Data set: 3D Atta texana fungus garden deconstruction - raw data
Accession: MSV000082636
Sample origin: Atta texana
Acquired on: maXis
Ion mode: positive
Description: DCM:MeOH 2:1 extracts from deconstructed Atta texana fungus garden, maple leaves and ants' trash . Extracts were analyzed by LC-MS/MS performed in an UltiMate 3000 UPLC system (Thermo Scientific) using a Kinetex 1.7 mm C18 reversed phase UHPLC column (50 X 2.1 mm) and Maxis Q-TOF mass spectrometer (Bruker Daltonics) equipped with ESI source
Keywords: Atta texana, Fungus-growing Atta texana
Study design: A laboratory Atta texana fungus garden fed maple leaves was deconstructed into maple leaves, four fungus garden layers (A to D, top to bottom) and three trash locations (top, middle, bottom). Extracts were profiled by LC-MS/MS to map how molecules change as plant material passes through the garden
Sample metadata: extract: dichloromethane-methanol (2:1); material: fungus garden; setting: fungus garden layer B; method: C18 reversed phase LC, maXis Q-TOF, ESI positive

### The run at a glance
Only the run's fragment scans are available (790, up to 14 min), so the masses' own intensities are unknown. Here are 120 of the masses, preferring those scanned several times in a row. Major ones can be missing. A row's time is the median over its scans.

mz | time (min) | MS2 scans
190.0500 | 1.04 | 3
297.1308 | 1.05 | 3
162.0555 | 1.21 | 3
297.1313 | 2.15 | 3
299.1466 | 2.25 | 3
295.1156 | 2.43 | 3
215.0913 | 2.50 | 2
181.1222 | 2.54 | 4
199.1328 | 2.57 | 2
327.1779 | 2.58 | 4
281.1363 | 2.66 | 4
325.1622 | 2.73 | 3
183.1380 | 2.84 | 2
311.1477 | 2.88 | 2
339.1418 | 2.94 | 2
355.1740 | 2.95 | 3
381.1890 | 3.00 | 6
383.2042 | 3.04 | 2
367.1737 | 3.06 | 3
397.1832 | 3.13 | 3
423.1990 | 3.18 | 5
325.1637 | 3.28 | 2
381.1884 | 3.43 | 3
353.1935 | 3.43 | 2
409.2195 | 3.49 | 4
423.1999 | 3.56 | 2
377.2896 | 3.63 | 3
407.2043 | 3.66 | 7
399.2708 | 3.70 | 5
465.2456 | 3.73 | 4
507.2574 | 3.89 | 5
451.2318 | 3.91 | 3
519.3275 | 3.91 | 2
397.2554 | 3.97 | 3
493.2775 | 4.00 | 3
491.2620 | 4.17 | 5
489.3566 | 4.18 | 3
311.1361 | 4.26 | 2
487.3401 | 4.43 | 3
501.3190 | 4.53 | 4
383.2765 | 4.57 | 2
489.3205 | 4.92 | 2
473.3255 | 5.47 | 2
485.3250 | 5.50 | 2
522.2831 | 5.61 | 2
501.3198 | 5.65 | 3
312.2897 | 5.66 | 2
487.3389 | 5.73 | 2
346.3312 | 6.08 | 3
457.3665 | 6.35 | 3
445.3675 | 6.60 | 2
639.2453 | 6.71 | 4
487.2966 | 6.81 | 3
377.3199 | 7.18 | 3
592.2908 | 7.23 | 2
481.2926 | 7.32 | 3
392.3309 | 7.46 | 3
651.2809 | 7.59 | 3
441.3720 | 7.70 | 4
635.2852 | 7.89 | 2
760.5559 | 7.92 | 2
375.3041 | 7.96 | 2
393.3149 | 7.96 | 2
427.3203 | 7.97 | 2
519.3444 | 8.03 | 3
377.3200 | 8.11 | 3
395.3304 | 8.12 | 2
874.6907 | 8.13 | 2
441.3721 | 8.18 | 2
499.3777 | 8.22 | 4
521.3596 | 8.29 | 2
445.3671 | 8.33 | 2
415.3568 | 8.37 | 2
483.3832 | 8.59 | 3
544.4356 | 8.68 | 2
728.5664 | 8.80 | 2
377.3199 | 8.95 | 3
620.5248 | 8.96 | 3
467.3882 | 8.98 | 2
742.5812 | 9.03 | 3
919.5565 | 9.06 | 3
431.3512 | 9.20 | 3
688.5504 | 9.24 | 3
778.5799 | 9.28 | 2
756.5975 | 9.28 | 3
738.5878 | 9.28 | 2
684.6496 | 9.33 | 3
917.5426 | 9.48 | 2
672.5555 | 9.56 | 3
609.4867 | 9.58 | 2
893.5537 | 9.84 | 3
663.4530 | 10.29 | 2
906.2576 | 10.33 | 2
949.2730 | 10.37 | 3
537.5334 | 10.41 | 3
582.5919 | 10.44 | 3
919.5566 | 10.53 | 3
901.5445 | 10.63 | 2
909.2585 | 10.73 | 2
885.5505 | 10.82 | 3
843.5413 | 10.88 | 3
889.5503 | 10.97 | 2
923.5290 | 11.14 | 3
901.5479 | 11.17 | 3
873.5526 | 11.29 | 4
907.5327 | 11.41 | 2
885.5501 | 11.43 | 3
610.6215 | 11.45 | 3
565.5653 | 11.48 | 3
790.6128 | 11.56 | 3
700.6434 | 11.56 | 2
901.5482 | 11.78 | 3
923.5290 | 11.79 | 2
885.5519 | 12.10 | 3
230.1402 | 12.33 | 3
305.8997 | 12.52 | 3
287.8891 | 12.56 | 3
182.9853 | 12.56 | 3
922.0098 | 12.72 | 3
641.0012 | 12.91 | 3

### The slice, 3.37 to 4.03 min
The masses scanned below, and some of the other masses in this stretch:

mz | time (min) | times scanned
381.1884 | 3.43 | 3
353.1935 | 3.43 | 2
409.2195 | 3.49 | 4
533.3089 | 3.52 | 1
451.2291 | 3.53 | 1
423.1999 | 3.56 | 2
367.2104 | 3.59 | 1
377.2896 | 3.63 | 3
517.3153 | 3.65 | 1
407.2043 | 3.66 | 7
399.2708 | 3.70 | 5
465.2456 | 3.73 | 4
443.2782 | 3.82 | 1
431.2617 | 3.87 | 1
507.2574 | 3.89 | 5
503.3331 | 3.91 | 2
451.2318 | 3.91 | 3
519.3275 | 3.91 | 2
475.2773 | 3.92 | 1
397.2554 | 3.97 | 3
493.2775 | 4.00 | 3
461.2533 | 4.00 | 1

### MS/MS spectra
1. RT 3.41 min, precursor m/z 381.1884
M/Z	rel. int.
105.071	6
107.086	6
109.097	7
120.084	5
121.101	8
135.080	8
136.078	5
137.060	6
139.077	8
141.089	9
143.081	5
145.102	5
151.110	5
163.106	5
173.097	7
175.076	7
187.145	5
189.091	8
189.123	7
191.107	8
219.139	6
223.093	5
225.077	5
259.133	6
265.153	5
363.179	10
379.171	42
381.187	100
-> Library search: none. Formula: undetermined. Mass differences fit H2O to 363.179. Fragments with one fitting formula: 143.081 C6H11N2O2+, 137.060 C8H9O2+, 121.101 C9H13+, 107.086 C8H11+.

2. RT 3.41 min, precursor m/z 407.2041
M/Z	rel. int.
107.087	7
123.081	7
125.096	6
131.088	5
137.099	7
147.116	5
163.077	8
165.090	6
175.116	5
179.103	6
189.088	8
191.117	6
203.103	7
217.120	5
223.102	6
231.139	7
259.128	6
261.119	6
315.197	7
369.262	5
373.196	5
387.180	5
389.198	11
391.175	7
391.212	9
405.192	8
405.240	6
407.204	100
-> Tentative composition C20H32NaO7+. This scan alone may not settle the call.

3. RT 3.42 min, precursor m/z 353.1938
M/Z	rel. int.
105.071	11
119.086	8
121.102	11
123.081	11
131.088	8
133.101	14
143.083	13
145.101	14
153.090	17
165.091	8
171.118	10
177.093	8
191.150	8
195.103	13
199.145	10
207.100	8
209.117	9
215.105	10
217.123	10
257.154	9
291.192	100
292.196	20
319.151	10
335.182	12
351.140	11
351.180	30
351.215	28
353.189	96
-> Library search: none. Formula: undetermined. Mass differences fit H2O to 335.182. Fragments with one fitting formula: 145.101 C11H13+, 133.101 C10H13+, 123.081 C8H11O+, 121.102 C9H13+, 119.086 C9H11+.

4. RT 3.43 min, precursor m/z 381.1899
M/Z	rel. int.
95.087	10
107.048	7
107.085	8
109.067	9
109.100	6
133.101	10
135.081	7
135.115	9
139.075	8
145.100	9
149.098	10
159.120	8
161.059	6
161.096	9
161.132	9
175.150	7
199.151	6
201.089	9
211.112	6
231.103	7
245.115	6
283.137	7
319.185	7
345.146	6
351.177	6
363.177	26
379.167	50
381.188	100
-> Tentative composition C20H29O7+.

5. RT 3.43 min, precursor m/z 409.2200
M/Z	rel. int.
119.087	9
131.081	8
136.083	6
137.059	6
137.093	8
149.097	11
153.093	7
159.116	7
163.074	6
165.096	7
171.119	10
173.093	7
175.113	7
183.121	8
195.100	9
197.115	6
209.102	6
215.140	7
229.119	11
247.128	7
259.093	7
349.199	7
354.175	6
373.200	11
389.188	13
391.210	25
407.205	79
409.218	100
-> Tentative composition C20H34NaO7+. This scan alone may not settle the call.

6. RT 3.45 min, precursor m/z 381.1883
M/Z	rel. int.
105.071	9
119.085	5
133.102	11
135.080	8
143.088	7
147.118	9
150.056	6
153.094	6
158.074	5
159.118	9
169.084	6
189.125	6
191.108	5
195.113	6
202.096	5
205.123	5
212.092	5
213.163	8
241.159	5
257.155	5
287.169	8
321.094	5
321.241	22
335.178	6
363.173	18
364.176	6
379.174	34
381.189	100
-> Tentative composition C20H29O7+. This scan alone may not settle the call.

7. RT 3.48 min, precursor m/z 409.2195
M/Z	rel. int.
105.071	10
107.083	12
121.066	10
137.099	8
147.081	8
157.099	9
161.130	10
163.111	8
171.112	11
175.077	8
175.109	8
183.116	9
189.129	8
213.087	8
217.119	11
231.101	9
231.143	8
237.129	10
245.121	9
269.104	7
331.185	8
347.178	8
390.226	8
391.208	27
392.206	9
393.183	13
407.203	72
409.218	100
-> Tentative composition C20H34NaO7+.

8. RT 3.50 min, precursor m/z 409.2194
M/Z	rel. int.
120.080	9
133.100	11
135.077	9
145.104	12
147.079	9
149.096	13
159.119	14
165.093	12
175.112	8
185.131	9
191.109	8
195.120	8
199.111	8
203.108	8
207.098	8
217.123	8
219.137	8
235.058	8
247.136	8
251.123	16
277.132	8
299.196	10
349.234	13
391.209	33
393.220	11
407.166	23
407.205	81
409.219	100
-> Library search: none. Formula: undetermined. Mass differences fit H2O to 391.209. Fragments with one fitting formula: 149.096 C10H13O+, 133.100 C10H13+.

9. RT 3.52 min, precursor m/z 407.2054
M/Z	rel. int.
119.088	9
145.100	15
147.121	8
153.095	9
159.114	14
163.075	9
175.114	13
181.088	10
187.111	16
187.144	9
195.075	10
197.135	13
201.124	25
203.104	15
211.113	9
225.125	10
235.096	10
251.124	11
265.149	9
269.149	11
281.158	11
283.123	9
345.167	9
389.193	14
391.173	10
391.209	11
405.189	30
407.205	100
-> Tentative composition C22H31O7+.

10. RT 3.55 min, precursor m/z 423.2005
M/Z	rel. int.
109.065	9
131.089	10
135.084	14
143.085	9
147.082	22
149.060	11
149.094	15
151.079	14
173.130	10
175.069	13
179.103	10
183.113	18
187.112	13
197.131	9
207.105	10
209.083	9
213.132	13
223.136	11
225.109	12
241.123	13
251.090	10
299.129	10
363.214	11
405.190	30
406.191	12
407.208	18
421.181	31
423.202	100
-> Composition C22H31O8+; not identified further. This scan alone may not settle the call.

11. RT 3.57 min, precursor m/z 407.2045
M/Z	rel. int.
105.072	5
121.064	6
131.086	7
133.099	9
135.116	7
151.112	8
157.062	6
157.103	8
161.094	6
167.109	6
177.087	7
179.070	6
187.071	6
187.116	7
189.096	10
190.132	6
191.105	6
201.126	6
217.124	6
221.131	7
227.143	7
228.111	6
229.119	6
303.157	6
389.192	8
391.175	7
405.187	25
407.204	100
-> Tentative composition C20H32NaO7+. This scan alone may not settle the call. Estimated probability 0.86.
Peaks:
121.064: C8H9O+
131.086: C10H11+
135.116: C10H15+
151.112: C10H15O+
157.062: C9H10NaO+
161.094: C9H14NaO+
179.070: C10H11O3+
191.105: C10H16NaO2+
201.126: C14H17O+
221.131: C17H17+
228.111: C13H17NaO2+•
229.119: C13H18NaO2+
303.157: C16H24NaO4+
389.192: C20H30NaO6+
407.204: precursor

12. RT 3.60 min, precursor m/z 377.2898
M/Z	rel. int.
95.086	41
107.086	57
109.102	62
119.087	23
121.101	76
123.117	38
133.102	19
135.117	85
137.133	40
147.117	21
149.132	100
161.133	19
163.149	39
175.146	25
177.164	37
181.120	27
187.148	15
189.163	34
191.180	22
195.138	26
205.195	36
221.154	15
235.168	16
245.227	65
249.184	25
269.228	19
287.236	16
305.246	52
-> Tentative composition C20H41O6+. Another ion of the same compound would help confirm this. Estimated probability 0.67.
Peaks:
95.086: C7H11+
107.086: C8H11+
109.102: C8H13+
121.101: C9H13+
123.117: C9H15+
133.102: C10H13+
135.117: C10H15+
137.133: C10H17+
147.117: C11H15+
149.132: C11H17+
161.133: C12H17+
177.164: C13H21+
187.148: C14H19+
189.163: C14H21+
191.180: C14H23+
195.138: C12H19O2+
205.195: C15H25+
245.227: C18H29+
287.236: C20H31O+
305.246: C20H33O2+

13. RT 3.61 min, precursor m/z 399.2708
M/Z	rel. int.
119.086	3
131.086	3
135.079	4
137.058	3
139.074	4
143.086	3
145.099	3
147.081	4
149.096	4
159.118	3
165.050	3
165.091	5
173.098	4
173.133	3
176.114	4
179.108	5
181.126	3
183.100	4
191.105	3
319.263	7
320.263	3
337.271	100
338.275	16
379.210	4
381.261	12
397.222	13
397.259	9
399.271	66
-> C20H40NaO6+; most likely C20H40O6 as [M+Na]+. No structure assigned. Estimated probability 0.84.
Peaks:
147.081: C10H11O+
149.096: C10H13O+
165.091: C10H13O2+
337.271: C19H38NaO3+
381.261: C20H38NaO5+
399.271: precursor

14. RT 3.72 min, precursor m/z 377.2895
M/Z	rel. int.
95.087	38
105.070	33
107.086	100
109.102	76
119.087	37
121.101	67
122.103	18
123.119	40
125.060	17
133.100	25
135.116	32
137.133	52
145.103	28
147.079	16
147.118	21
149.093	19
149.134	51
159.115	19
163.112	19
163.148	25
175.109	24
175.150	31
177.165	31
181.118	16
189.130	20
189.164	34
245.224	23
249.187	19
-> Comes out with scan 13, and the two masses fit one molecule, C20H40O6, as [M+Na]+ there and [M+H]+ here. From this scan alone: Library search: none. Formula candidates: C20H41O6+ 0.51. If right, neutral C20H40O6, [M+H]+. If C20H41O6+: fragment formulas: 189.164 C14H21+, 177.165 C13H21+, 163.148 C12H19+, 163.112 C11H15O+, 147.118 C11H15+, 147.079 C10H11O+, 137.133 C10H17+, 135.116 C10H15+, 125.060 C7H9O2+, 121.101 C9H13+, 109.102 C8H13+, 107.086 C8H11+, 105.070 C8H9+.

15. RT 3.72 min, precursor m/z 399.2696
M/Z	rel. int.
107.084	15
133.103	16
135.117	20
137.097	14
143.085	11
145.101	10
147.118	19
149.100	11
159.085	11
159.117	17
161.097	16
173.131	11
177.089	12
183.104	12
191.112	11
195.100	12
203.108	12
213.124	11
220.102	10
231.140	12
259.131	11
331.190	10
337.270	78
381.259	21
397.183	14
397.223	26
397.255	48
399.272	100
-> Tentative composition C20H40NaO6+. This scan alone may not settle the call.

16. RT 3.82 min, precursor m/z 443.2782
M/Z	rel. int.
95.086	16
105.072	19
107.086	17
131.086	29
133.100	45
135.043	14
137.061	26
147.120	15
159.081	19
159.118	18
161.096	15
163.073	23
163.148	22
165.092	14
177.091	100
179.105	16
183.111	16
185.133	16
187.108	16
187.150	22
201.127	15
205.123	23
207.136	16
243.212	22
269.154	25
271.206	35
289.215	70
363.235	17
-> Tentative composition C27H39O5+. Estimated probability 0.83.
Peaks:
95.086: C7H11+
107.086: C8H11+
131.086: C10H11+
133.100: C10H13+
161.096: C11H13O+
163.148: C12H19+
177.091: C11H13O2+
201.127: C14H17O+
205.123: C13H17O2+
269.154: C18H21O2+
271.206: C19H27O+
289.215: C19H29O2+
Ranked candidates for C27H38O5 [M+H]+:
C=C(CCC=C(C)C(O)C(O)C=C(C)C)C(=O)CCC1(C)CCc2cc(O)cc(C)c2O1 (0.10)
CC(C)=CC(O)C(=O)C(C)=CC(O)CC(C)=CCCC1(C)CCc2cc(O)cc(C)c2O1 (0.03)
other (0.87)

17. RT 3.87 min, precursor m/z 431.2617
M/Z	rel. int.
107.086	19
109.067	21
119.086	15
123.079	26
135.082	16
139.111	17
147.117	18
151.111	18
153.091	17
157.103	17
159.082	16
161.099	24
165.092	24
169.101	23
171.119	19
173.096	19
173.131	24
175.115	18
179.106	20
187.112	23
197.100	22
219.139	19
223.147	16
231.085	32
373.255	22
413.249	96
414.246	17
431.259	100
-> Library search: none. Formula candidates: C26H39O3S+ 0.11. Fragments with one fitting formula: 169.101 C13H13+, 147.117 C11H15+, 119.086 C9H11+.

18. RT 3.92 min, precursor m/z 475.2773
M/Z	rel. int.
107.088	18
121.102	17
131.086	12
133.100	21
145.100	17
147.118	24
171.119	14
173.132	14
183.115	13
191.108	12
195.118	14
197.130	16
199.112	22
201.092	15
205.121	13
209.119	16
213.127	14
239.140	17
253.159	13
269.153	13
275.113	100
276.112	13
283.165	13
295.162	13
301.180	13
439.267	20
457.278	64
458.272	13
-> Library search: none. Formula: undetermined. Fragments with one fitting formula: 173.132 C13H17+, 145.100 C11H13+, 121.102 C9H13+.

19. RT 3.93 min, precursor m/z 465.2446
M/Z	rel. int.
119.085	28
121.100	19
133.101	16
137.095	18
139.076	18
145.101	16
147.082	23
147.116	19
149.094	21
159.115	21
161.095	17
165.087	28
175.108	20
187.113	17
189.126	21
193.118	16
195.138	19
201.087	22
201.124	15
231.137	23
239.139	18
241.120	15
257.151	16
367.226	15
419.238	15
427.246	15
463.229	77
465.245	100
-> Tentative composition C23H38NaO8+.

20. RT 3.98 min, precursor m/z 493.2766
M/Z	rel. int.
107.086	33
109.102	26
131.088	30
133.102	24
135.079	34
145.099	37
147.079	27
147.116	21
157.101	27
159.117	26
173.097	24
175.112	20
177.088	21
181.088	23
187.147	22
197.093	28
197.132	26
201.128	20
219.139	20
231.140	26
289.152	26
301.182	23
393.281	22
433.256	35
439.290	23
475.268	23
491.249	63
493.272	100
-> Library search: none. Formula: undetermined. Mass differences fit H2O to 475.268, C2H4O2 to 433.256. Fragments with one fitting formula: 159.117 C12H15+, 157.101 C12H13+, 147.116 C11H15+, 133.102 C10H13+, 109.102 C8H13+, 107.086 C8H11+.

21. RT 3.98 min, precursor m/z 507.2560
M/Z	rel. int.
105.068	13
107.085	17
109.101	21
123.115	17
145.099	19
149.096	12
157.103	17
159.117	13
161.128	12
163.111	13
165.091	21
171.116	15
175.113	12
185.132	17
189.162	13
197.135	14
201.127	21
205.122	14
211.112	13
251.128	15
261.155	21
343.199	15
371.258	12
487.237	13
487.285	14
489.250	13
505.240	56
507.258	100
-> Tentative composition C27H39O9+. This scan alone may not settle the call.

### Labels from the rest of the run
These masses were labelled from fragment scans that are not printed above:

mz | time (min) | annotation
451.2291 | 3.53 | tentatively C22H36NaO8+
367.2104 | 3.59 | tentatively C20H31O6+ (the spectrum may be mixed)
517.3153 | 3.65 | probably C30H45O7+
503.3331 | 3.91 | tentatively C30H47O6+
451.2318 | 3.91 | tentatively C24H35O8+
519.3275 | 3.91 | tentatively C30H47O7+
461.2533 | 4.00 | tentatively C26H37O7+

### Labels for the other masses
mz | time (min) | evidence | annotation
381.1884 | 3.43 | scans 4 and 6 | tentatively C20H29O7+
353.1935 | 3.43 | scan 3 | not assigned
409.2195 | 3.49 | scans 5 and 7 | tentatively C20H34NaO7+
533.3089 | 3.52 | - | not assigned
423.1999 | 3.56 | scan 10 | probably C22H31O8+
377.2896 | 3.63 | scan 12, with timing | probably [M+H]+ of the molecule that gives 399.2708 (C20H40O6)
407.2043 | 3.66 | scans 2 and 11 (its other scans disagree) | tentatively C20H32NaO7+
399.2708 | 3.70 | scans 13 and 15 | probably C20H40O6 [M+Na]+
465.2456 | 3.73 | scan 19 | tentatively C23H38NaO8+
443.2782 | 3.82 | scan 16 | tentatively C27H39O5+
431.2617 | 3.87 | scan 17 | not assigned
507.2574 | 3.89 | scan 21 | tentatively C27H39O9+
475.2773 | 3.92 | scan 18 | not assigned
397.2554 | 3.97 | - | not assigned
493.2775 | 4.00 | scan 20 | not assigned

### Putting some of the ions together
- At 3.70 min, 2 masses probably come from one molecule, C20H40O6: 399.2708 [M+Na]+ and 377.2896 [M+H]+.